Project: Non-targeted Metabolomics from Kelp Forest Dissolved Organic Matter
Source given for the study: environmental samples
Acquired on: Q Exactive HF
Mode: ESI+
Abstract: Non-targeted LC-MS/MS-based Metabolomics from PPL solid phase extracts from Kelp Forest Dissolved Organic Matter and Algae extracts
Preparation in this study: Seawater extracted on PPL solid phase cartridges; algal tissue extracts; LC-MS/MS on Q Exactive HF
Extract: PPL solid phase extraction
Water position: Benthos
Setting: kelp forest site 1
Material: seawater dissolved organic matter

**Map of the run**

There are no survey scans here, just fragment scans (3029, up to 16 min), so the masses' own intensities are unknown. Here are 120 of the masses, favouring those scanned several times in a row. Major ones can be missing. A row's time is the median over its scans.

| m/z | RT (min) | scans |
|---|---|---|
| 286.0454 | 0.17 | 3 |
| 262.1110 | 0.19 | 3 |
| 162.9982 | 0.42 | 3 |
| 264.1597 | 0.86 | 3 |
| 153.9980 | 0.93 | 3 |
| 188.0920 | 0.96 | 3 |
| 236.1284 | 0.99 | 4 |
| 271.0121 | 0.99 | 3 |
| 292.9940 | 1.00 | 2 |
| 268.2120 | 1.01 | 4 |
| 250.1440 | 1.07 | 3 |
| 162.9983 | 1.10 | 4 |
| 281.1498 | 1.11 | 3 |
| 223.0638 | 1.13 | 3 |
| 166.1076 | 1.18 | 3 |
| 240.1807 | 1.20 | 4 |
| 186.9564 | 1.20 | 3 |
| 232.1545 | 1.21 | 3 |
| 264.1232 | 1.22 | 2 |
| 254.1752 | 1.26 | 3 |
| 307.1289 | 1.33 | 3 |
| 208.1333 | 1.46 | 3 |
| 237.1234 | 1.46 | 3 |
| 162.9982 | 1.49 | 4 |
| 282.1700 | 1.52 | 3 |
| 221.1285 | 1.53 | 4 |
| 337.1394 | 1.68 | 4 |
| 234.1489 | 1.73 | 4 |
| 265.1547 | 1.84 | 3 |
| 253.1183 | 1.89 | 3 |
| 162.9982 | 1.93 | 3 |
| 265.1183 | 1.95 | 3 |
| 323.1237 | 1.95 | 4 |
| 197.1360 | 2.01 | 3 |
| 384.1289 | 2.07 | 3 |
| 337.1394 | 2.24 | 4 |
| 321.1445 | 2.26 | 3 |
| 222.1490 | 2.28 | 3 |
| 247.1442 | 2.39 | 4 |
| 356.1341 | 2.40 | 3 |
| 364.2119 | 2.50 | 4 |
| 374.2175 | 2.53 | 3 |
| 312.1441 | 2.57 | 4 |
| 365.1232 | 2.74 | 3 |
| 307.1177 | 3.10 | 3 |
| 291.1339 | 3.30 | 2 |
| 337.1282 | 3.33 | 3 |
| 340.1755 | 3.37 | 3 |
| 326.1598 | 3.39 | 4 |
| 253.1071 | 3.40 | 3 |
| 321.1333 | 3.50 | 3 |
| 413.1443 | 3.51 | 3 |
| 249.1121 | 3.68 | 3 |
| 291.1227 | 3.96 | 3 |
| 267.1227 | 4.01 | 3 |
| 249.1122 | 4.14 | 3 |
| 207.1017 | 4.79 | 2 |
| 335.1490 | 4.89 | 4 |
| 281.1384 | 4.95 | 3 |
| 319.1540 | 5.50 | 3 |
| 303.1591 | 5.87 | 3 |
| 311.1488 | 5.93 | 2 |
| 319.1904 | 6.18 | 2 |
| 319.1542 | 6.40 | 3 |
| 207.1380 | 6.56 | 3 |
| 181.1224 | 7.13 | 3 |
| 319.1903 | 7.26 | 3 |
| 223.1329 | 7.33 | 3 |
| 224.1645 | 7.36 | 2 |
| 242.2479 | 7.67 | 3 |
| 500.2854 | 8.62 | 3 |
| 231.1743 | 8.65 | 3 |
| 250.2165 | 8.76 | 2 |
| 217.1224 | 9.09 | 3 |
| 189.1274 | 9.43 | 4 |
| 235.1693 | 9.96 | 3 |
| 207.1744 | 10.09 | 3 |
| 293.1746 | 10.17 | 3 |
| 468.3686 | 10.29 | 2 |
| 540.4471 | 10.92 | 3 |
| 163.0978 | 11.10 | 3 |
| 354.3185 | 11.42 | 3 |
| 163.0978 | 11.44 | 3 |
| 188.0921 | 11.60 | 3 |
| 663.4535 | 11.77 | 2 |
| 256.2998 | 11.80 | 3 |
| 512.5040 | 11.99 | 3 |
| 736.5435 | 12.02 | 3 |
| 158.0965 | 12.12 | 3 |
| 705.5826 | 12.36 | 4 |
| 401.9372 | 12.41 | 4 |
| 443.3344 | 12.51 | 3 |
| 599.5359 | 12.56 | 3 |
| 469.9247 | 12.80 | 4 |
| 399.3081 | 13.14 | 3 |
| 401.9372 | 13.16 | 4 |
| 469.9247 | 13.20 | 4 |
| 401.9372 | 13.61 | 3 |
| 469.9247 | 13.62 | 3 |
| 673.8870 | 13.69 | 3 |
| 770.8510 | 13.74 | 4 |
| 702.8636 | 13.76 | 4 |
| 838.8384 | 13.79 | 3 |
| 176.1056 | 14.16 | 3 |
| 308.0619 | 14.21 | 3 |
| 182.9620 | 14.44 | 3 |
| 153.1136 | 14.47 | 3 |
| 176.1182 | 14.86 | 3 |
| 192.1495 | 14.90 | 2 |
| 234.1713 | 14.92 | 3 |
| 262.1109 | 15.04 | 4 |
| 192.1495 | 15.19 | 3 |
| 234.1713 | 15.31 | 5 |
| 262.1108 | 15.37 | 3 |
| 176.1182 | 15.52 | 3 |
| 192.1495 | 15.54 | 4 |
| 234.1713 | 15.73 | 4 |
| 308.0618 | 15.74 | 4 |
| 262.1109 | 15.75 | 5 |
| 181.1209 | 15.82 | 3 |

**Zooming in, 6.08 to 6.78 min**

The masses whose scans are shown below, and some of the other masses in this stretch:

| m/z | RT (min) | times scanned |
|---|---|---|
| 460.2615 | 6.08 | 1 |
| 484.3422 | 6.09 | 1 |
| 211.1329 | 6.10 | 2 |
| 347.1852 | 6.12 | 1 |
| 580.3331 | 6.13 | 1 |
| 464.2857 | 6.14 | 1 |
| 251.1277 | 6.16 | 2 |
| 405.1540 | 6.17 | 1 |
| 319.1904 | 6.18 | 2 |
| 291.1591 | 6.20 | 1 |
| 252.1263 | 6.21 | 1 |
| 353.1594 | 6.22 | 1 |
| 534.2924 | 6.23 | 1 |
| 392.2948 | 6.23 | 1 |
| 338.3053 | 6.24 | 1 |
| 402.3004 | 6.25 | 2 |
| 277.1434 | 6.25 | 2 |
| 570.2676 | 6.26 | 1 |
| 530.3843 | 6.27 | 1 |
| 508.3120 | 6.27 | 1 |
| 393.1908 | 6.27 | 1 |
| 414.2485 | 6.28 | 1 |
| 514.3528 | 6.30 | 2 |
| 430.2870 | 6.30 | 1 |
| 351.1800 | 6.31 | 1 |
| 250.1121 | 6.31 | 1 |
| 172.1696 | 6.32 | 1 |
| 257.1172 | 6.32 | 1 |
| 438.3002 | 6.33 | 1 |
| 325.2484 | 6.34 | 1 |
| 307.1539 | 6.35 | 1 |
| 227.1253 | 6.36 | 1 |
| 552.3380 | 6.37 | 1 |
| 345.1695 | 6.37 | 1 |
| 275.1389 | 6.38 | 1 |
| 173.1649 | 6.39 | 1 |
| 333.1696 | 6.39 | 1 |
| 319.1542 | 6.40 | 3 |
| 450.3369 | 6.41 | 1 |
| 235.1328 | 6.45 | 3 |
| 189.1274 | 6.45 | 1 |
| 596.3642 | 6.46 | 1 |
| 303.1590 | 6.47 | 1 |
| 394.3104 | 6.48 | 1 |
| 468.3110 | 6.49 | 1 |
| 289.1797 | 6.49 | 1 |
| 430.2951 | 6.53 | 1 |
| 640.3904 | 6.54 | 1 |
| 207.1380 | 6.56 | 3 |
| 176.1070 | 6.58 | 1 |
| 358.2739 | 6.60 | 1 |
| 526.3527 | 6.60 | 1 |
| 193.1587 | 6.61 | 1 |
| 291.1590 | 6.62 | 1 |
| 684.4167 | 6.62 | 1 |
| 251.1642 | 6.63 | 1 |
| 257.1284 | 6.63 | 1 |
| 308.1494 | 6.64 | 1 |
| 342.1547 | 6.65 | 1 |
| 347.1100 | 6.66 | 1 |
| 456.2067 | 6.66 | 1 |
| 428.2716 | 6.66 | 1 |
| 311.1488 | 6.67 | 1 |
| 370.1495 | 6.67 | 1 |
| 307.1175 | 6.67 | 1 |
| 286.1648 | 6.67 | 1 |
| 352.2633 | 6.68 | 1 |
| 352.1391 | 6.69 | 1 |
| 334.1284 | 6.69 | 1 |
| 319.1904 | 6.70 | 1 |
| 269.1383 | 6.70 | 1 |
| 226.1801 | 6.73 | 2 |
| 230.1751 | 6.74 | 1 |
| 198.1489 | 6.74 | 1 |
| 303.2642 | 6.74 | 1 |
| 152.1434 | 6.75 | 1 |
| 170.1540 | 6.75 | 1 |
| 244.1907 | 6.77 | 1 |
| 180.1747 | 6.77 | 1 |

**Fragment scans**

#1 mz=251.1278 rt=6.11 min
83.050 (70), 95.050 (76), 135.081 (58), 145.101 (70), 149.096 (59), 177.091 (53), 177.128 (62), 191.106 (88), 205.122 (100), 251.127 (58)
Likely formula C14H18O4 ([M+H]+, ion C14H19O4+). (p = 0.89).
Peak assignments:
  83.050: C5H7O+
  95.050: C6H7O+
  135.081: C9H11O+
  145.101: C11H13+
  149.096: C10H13O+
  177.091: C11H13O2+ (C3H6O2 lost)
  177.128: C12H17O+ (C2H2O3 lost)
  205.122: C13H17O2+ (CH2O2 lost)
  251.127: C14H19O4+ (precursor)

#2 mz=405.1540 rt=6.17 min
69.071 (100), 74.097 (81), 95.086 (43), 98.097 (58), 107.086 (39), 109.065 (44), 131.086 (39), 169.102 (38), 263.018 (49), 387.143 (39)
Tentative composition C21H25O8+. Another ion of the same compound would help confirm this. (p = 0.81).
Peak assignments:
  69.071: C5H9+
  95.086: C7H11+
  107.086: C8H11+
  109.065: C7H9O+
  131.086: C10H11+
  169.102: C13H13+

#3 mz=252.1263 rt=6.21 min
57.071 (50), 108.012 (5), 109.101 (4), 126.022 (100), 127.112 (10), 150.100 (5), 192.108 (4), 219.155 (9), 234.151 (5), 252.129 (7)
Likely formula C10H21NO4S ([M+H]+, ion C10H22NO4S+). (p = 0.97).
Peak assignments:
  57.071: C4H9+
  108.012: C2H6NO2S+
  109.101: C8H13+
  126.022: C2H8NO3S+
  127.112: C8H15O+
  252.129: C10H22NO4S+ (precursor)

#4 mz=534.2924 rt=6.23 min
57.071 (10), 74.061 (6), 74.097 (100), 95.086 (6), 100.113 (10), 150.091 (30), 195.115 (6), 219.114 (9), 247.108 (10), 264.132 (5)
Low-mass fragments fit 150.091 C9H12NO+, 100.113 C6H14N+, 95.086 C7H11+, 74.097 C4H12N+.

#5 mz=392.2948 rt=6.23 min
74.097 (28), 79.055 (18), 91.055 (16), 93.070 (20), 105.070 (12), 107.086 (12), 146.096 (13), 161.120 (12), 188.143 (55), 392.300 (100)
Low-mass fragments fit 107.086 C8H11+, 105.070 C8H9+, 93.070 C7H9+, 91.055 C7H7+, 79.055 C6H7+.

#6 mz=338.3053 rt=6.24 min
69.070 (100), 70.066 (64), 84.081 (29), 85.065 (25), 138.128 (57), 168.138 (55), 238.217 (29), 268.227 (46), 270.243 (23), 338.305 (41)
Ion formula C21H40NO2+; adduct and structure open. (p = 0.92).
Peak assignments:
  69.070: C5H9+
  70.066: C4H8N+
  84.081: C5H10N+
  85.065: C5H9O+
  138.128: C9H16N+
  168.138: C10H18NO+
  238.217: C15H28NO+
  268.227: C16H30NO2+ (C5H10 lost)
  270.243: C16H32NO2+ (C5H8 lost)
  338.305: C21H40NO2+ (precursor)

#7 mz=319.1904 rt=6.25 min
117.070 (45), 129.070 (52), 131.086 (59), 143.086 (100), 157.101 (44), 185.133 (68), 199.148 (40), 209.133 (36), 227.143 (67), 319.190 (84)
Ion formula C19H27O4+; adduct and structure open. (p = 1.00).
Peak assignments:
  117.070: C9H9+
  129.070: C10H9+
  131.086: C10H11+
  143.086: C11H11+
  157.101: C12H13+
  185.133: C14H17+
  199.148: C15H19+
  209.133: C16H17+
  227.143: C16H19O+ (C3H8O3 lost)
  319.190: C19H27O4+ (precursor)

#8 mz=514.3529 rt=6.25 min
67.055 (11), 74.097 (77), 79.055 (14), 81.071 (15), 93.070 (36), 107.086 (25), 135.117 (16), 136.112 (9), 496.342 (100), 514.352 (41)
Ion formula C31H48NO5+; adduct and structure open. (p = 0.97).
Peak assignments:
  67.055: C5H7+
  74.097: C4H12N+
  79.055: C6H7+
  81.071: C6H9+
  93.070: C7H9+
  107.086: C8H11+
  135.117: C10H15+
  136.112: C9H14N+
  496.342: C31H46NO4+ (H2O lost)
  514.352: C31H48NO5+ (precursor)

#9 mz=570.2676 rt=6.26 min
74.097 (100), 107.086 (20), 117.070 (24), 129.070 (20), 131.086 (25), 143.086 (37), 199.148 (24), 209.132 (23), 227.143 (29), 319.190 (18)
Low-mass fragments fit 143.086 C11H11+, 131.086 C10H11+, 129.070 C10H9+, 117.070 C9H9+, 107.086 C8H11+.

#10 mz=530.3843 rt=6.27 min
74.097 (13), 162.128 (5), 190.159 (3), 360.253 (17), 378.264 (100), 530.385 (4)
Tentative composition C32H52NO5+. (p = 0.80).
Peak assignments:
  74.097: C4H12N+
  162.128: C11H16N+
  360.253: C22H34NO3+
  378.264: C22H36NO4+
  530.385: C32H52NO5+ (precursor)

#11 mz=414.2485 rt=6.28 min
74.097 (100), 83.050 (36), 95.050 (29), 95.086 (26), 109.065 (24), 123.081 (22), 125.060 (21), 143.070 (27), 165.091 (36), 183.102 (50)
Ion formula C21H36NO7+; adduct and structure open. (p = 0.99).
Peak assignments:
  74.097: C4H12N+
  83.050: C5H7O+
  95.050: C6H7O+
  95.086: C7H11+
  109.065: C7H9O+
  123.081: C8H11O+
  125.060: C7H9O2+
  143.070: C7H11O3+
  165.091: C10H13O2+
  183.102: C10H15O3+

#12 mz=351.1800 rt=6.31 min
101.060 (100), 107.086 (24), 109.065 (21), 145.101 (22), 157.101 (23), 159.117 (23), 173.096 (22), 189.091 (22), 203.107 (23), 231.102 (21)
Ion formula C19H27O6+; adduct and structure open. (p = 0.98).
Peak assignments:
  101.060: C5H9O2+
  107.086: C8H11+
  109.065: C7H9O+
  145.101: C11H13+
  157.101: C12H13+
  159.117: C12H15+
  173.096: C12H13O+
  189.091: C12H13O2+
  203.107: C13H15O2+
  231.102: C14H15O3+

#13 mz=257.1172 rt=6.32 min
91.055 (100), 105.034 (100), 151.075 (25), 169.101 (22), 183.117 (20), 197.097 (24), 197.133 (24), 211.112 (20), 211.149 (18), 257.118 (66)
Ion formula C16H17O3+; adduct and structure open. (p = 1.00).
Peak assignments:
  91.055: C7H7+
  105.034: C7H5O+
  151.075: C9H11O2+
  169.101: C13H13+ (C3H4O3 lost)
  183.117: C14H15+ (C2H2O3 lost)
  197.097: C14H13O+ (C2H4O2 lost)
  211.112: C15H15O+ (CH2O2 lost)
  257.118: C16H17O3+ (precursor)

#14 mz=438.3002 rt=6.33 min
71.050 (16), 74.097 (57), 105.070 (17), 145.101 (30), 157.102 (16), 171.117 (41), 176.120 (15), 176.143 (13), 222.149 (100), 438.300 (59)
Ion formula C28H40NO3+; adduct and structure open. (p = 0.96).
Peak assignments:
  71.050: C4H7O+
  74.097: C4H12N+
  105.070: C8H9+
  145.101: C11H13+
  157.102: C12H13+
  171.117: C13H15+
  176.120: C12H16O+•
  176.143: C12H18N+
  222.149: C13H20NO2+
  438.300: C28H40NO3+ (precursor)

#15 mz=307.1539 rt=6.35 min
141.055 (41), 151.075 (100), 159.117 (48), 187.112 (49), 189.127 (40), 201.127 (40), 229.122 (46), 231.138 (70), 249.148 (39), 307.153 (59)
Likely formula C17H22O5 ([M+H]+, ion C17H23O5+). This scan alone may not settle the call. (p = 0.71).
Peak assignments:
  141.055: C7H9O3+
  151.075: C9H11O2+
  159.117: C12H15+
  187.112: C13H15O+
  189.127: C13H17O+
  201.127: C14H17O+
  229.122: C15H17O2+ (C2H6O3 lost)
  231.138: C15H19O2+ (C2H4O3 lost)
  249.148: C15H21O3+ (C2H2O2 lost)
  307.153: C17H23O5+ (precursor)
Structure candidates for C17H22O5 [M+H]+, most likely first:
  Tenulin, CC1CC2OC(=O)C3(C)C2C(OC3(C)O)C2(C)C(=O)C=CC12 (0.08)
  Arnicolide A, CC(=O)OC1C2C(CC(C)C3C=CC(=O)C31C)OC(=O)C2C (0.03)
  none of these (0.89)

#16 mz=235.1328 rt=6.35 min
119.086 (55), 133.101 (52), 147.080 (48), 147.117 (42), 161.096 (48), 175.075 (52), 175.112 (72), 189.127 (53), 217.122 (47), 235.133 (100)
Likely formula C14H18O3 ([M+H]+, ion C14H19O3+). (p = 0.71).
Peak assignments:
  119.086: C9H11+
  133.101: C10H13+
  147.080: C10H11O+ (C4H8O2 lost)
  147.117: C11H15+ (C3H4O3 lost)
  161.096: C11H13O+ (C3H6O2 lost)
  175.075: C11H11O2+ (C3H8O lost)
  175.112: C12H15O+ (C2H4O2 lost)
  189.127: C13H17O+ (CH2O2 lost)
  217.122: C14H17O2+ (H2O lost)
  235.133: C14H19O3+ (precursor)

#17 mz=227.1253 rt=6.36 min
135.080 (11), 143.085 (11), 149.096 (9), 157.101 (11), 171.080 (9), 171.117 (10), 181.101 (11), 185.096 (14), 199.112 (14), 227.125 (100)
Tentative composition C10H20NaO4+. This spectrum alone may not be enough to confirm it.

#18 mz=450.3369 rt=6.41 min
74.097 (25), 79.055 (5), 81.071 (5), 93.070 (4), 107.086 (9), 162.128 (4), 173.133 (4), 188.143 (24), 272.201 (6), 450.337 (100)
Precursor ion composition C30H44NO2+; no structure assigned.
Peak assignments:
  74.097: C4H12N+
  79.055: C6H7+
  81.071: C6H9+
  93.070: C7H9+
  107.086: C8H11+
  162.128: C11H16N+
  173.133: C13H17+
  188.143: C13H18N+
  272.201: C18H26NO+
  450.337: C30H44NO2+ (precursor)

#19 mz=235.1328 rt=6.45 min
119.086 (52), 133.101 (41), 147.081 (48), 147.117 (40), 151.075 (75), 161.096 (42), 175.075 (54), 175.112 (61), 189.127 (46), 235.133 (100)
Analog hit: Eremofortin B | C=C(C)C1CC2(C)C(=CC1=O)C1OC1C(O)C2C | [M+H]+ | delta -14.0157 | -CH2. (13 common, 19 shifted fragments) Formula C14H18O3, [M+H]+. Treat the relationship as a lead only.
Peak assignments:
  119.086: C9H11+
  133.101: C10H13+
  147.081: C10H11O+ (C4H8O2 lost)
  147.117: C11H15+ (C3H4O3 lost)
  151.075: C9H11O2+ (C5H8O lost)
  161.096: C11H13O+ (C3H6O2 lost)
  175.075: C11H11O2+ (C3H8O lost)
  175.112: C12H15O+ (C2H4O2 lost)
  189.127: C13H17O+ (CH2O2 lost)
  235.133: C14H19O3+ (precursor)

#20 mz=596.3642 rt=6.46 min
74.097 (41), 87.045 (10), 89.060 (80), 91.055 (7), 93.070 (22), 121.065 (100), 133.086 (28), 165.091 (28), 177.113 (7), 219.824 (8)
Ion formula C28H54NO12+; adduct and structure open. (p = 0.99). Class: Phenol ethers.
Peak assignments:
  87.045: C4H7O2+
  89.060: C4H9O2+
  91.055: C7H7+
  93.070: C7H9+
  121.065: C8H9O+
  133.086: C6H13O3+
  165.091: C10H13O2+
  177.113: C8H17O4+

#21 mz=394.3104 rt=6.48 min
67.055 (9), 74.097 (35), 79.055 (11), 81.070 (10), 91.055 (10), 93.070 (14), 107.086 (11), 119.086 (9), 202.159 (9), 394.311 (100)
Ion formula C27H40NO+; adduct and structure open. (p = 0.97).
Peak assignments:
  67.055: C5H7+
  74.097: C4H12N+
  79.055: C6H7+
  81.070: C6H9+
  91.055: C7H7+
  93.070: C7H9+
  107.086: C8H11+
  119.086: C9H11+
  202.159: C14H20N+
  394.311: C27H40NO+ (precursor)

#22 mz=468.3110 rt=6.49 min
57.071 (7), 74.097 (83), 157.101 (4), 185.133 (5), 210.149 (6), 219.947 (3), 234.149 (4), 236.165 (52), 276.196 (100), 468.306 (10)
Candidate ion formulas, none certain: C29H42NO4+ 0.88. Top candidate: [M+H]+ of C29H41NO4. If C29H42NO4+: peaks explained: 276.196 C17H26NO2+, 236.165 C14H22NO2+, 210.149 C12H20NO2+, 185.133 C14H17+, 74.097 C4H12N+, 57.071 C4H9+.

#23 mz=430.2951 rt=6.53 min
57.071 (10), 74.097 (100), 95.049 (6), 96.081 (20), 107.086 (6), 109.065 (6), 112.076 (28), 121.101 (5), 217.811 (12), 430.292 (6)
Ion formula C26H40NO4+; adduct and structure open. (p = 0.98).
Peak assignments:
  57.071: C4H9+
  74.097: C4H12N+
  95.049: C6H7O+
  96.081: C6H10N+
  107.086: C8H11+
  109.065: C7H9O+
  112.076: C6H10NO+
  121.101: C9H13+
  430.292: C26H40NO4+ (precursor)

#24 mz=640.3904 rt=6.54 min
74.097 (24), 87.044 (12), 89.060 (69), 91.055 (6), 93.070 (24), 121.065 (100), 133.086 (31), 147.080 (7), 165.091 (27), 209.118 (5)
Ion formula C30H58NO13+; adduct and structure open. (p = 0.99). Class: Phenol ethers.
Peak assignments:
  87.044: C4H7O2+
  89.060: C4H9O2+
  91.055: C7H7+
  93.070: C7H9+
  121.065: C8H9O+
  133.086: C6H13O3+
  147.080: C10H11O+
  165.091: C10H13O2+
  209.118: C12H17O3+

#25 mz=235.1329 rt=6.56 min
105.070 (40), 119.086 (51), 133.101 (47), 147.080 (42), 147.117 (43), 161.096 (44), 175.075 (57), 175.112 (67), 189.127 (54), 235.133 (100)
Likely formula C14H18O3 ([M+H]+, ion C14H19O3+). (p = 0.71).
Peak assignments:
  105.070: C8H9+
  119.086: C9H11+
  133.101: C10H13+
  147.080: C10H11O+ (C4H8O2 lost)
  147.117: C11H15+ (C3H4O3 lost)
  161.096: C11H13O+ (C3H6O2 lost)
  175.075: C11H11O2+ (C3H8O lost)
  175.112: C12H15O+ (C2H4O2 lost)
  189.127: C13H17O+ (CH2O2 lost)
  235.133: C14H19O3+ (precursor)

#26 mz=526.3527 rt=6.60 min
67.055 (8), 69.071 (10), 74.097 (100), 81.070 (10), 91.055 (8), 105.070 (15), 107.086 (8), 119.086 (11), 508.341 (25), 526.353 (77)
Tentative composition C32H48NO5+. (p = 0.88).
Peak assignments:
  67.055: C5H7+
  69.071: C5H9+
  74.097: C4H12N+
  81.070: C6H9+
  91.055: C7H7+
  105.070: C8H9+
  107.086: C8H11+
  119.086: C9H11+
  526.353: C32H48NO5+ (precursor)

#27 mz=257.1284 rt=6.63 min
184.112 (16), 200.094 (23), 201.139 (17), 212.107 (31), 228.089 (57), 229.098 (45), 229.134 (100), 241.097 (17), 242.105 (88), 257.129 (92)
Ion formula C15H17N2O2+; adduct and structure open. (p = 1.00).
Peak assignments:
  184.112: C13H14N+ (C2H3NO2 lost)
  200.094: C12H12N2O+•
  201.139: C13H17N2+ (C2O2 lost)
  212.107: C14H14NO+ (CH3NO lost)
  229.098: C13H13N2O2+ (C2H4 lost)
  229.134: C14H17N2O+ (CO lost)
  241.097: C14H13N2O2+ (CH4 lost)
  242.105: C14H14N2O2+•
  257.129: C15H17N2O2+ (precursor)

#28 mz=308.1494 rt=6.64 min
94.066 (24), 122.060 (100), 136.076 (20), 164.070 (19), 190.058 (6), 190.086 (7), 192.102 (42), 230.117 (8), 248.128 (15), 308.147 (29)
Ion formula C16H22NO5+; adduct and structure open. (p = 1.00).
Peak assignments:
  94.066: C6H8N+
  122.060: C7H8NO+
  136.076: C8H10NO+
  164.070: C9H10NO2+
  190.086: C11H12NO2+
  192.102: C11H14NO2+
  230.117: C14H16NO2+ (C2H6O3 lost)
  248.128: C14H18NO3+ (C2H4O2 lost)
  308.147: C16H22NO5+ (precursor)

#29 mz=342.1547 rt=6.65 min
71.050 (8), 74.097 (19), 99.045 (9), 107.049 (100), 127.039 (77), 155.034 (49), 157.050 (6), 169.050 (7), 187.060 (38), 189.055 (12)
Likely formula C16H20O7 ([M+NH4]+, ion C16H24NO7+). (p = 0.99).
Peak assignments:
  71.050: C4H7O+
  99.045: C5H7O2+
  107.049: C7H7O+
  127.039: C6H7O3+
  155.034: C7H7O4+
  157.050: C7H9O4+
  169.050: C8H9O4+
  187.060: C8H11O5+

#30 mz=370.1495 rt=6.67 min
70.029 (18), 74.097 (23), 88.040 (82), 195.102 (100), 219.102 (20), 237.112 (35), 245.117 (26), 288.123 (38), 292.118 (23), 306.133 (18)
Tentative composition C17H24NO8+. (p = 0.84).
Peak assignments:
  70.029: C3H4NO+
  74.097: C4H12N+
  88.040: C3H6NO2+
  195.102: C11H15O3+
  219.102: C13H15O3+
  237.112: C13H17O4+
  245.117: C15H17O3+
  288.123: C16H18NO4+
  292.118: C15H18NO5+ (C2H6O3 lost)
  306.133: C16H20NO5+ (CH2O2 + H2O lost)

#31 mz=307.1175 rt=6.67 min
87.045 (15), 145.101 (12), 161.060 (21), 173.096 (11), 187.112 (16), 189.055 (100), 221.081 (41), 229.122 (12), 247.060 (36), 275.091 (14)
Tentative composition C16H19O6+. (p = 0.84).
Peak assignments:
  87.045: C4H7O2+
  145.101: C11H13+
  161.060: C10H9O2+
  173.096: C12H13O+
  187.112: C13H15O+
  189.055: C11H9O3+
  221.081: C12H13O4+ (C4H6O2 lost)
  229.122: C15H17O2+ (CH2O4 lost)

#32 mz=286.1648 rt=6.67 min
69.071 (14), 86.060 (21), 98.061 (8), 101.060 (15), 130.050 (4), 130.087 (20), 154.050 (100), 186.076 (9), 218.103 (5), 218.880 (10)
Ion formula C14H24NO5+; adduct and structure open. (p = 0.97).
Peak assignments:
  69.071: C5H9+
  86.060: C4H8NO+
  98.061: C5H8NO+
  101.060: C5H9O2+
  130.050: C5H8NO3+
  130.087: C6H12NO2+
  154.050: C7H8NO3+
  186.076: C8H12NO4+
  218.103: C9H16NO5+ (C5H8 lost)

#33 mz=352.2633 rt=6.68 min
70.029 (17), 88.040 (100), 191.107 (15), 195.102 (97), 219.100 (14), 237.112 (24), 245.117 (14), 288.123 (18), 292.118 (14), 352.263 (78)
Low-mass fragments fit 88.040 C3H6NO2+, 70.029 C3H4NO+.

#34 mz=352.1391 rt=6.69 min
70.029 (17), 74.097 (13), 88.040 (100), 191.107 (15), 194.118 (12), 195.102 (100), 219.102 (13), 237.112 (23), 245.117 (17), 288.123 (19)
Ion formula C17H22NO7+; adduct and structure open. (p = 0.97). Class: Carboxylic acids and derivatives.
Peak assignments:
  70.029: C3H4NO+
  74.097: C4H12N+
  88.040: C3H6NO2+
  191.107: C12H15O2+
  194.118: C11H16NO2+
  195.102: C11H15O3+
  219.102: C13H15O3+
  237.112: C13H17O4+
  245.117: C15H17O3+
  288.123: C16H18NO4+ (CH2O2 + H2O lost)

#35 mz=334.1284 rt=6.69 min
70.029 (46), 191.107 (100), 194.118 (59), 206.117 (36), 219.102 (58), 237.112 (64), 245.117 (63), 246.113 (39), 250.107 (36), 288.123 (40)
Ion formula C17H20NO6+; adduct and structure open. (p = 0.95).
Peak assignments:
  70.029: C3H4NO+
  191.107: C12H15O2+
  194.118: C11H16NO2+
  206.117: C12H16NO2+
  219.102: C13H15O3+
  237.112: C13H17O4+ (C4H3NO2 lost)
  245.117: C15H17O3+ (C2H3NO3 lost)
  246.113: C14H16NO3+ (C3H4O3 lost)
  250.107: C13H16NO4+ (C4H4O2 lost)

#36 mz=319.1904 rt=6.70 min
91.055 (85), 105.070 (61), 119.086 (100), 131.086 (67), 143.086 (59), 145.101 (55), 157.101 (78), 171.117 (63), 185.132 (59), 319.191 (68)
Ion formula C19H27O4+; adduct and structure open. (p = 0.99).
Peak assignments:
  91.055: C7H7+
  105.070: C8H9+
  119.086: C9H11+
  131.086: C10H11+
  143.086: C11H11+
  145.101: C11H13+
  157.101: C12H13+
  171.117: C13H15+
  185.132: C14H17+
  319.191: C19H27O4+ (precursor)

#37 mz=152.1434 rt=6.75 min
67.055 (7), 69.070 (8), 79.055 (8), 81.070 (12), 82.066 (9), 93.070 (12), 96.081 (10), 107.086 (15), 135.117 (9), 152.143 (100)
Ion formula C10H18N+; adduct and structure open. (p = 1.00).
Peak assignments:
  67.055: C5H7+ (C5H11N lost)
  69.070: C5H9+ (C5H9N lost)
  79.055: C6H7+ (C4H11N lost)
  81.070: C6H9+ (C4H9N lost)
  82.066: C5H8N+ (C5H10 lost)
  93.070: C7H9+ (C3H9N lost)
  96.081: C6H10N+ (C4H8 lost)
  107.086: C8H11+ (C2H7N lost)
  135.117: C10H15+ (NH3 lost)
  152.143: C10H18N+ (precursor)

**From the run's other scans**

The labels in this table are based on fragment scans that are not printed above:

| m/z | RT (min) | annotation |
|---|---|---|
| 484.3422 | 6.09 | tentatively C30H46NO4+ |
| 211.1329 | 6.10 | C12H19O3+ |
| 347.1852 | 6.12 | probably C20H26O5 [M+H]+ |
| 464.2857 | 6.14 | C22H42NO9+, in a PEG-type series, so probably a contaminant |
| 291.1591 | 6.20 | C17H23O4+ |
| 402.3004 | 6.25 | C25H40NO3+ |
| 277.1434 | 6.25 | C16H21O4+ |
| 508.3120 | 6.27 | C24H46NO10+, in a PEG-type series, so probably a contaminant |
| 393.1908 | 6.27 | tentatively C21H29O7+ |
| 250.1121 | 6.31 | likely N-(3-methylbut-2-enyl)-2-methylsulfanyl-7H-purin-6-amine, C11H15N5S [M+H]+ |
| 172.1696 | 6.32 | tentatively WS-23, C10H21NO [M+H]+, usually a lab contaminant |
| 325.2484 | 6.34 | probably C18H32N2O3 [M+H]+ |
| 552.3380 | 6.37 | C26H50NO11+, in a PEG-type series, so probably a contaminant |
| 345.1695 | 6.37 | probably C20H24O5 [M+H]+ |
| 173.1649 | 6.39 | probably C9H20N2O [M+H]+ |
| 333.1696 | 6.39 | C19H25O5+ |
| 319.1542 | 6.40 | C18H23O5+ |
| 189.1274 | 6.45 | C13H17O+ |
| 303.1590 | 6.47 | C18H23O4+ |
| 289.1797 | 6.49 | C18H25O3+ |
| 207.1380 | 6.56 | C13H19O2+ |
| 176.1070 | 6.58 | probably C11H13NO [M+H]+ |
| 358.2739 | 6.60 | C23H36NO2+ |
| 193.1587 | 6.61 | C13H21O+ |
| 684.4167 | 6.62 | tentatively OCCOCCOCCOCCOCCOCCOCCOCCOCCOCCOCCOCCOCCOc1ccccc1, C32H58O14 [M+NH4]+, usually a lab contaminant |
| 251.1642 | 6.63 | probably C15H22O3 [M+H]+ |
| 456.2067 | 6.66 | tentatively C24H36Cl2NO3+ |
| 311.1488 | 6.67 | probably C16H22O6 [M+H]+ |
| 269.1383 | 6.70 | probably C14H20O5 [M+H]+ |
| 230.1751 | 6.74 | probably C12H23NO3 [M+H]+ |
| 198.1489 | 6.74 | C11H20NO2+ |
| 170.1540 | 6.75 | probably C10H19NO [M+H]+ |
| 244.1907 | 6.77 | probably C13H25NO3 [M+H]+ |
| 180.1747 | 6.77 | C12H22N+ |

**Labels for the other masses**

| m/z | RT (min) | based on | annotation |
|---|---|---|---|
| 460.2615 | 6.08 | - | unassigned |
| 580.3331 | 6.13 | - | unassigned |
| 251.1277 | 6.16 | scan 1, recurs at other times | probably C14H18O4 [M+H]+ (perhaps background, or a peak's tail) |
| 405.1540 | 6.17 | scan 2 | tentatively C21H25O8+ |
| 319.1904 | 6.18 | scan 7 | C19H27O4+ |
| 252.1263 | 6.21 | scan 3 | probably C10H21NO4S [M+H]+ |
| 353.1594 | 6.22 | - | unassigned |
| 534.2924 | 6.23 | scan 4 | unassigned |
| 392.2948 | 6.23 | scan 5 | unassigned |
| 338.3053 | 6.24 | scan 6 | C21H40NO2+ |
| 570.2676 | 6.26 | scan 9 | unassigned |
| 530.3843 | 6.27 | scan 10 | tentatively C32H52NO5+ |
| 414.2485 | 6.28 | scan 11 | C21H36NO7+ |
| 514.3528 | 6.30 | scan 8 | C31H48NO5+ |
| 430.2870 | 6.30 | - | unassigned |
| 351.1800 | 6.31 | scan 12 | C19H27O6+ |
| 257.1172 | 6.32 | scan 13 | C16H17O3+ |
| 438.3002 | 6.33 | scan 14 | C28H40NO3+ |
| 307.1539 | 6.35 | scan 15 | probably C17H22O5 [M+H]+ |
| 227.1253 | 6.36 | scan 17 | tentatively C10H20NaO4+ |
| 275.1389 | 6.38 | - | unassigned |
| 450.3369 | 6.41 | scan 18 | C30H44NO2+ |
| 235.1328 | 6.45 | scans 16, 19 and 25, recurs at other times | probably C14H18O3 [M+H]+ (perhaps background, or a peak's tail) |
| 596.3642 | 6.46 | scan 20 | C28H54NO12+, in a PEG-type series, so probably a contaminant |
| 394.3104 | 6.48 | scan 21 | C27H40NO+ |
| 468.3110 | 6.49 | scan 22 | unassigned |
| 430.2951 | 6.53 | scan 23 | C26H40NO4+ |
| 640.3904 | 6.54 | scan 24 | C30H58NO13+ |
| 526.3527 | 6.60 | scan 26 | tentatively C32H48NO5+ |
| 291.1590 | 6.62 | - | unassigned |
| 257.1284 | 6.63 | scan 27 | C15H17N2O2+ |
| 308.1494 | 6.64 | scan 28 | C16H22NO5+ |
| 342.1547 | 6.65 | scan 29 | probably C16H20O7 [M+NH4]+ |
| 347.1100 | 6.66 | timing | probably [M+Na]+ of the molecule that gives 342.1547 (C16H20O7) |
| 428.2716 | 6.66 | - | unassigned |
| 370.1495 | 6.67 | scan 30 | tentatively C17H24NO8+ |
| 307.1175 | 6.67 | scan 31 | tentatively C16H19O6+ |
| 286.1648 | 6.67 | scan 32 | C14H24NO5+ |
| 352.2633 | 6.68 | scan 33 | unassigned |
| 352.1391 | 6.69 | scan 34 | C17H22NO7+ |
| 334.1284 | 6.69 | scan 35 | C17H20NO6+ |
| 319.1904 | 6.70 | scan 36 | C19H27O4+ |
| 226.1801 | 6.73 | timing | probably [M+H-H2O]+ of the molecule that gives 244.1907 (C13H25NO3) |
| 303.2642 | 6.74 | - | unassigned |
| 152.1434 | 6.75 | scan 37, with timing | probably [M+H-H2O]+ of the molecule that gives 170.1540 (C10H19NO) |

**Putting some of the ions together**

- At 6.65 min, 2 masses probably come from one molecule, C16H20O7: 342.1547 [M+NH4]+ and 347.1100 [M+Na]+.
- At 6.75 min, 2 masses probably come from one molecule, C10H19NO: 170.1540 [M+H]+ and 152.1434 [M+H-H2O]+.
- At 6.77 min, 2 masses probably come from one molecule, C13H25NO3: 244.1907 [M+H]+ and 226.1801 [M+H-H2O]+.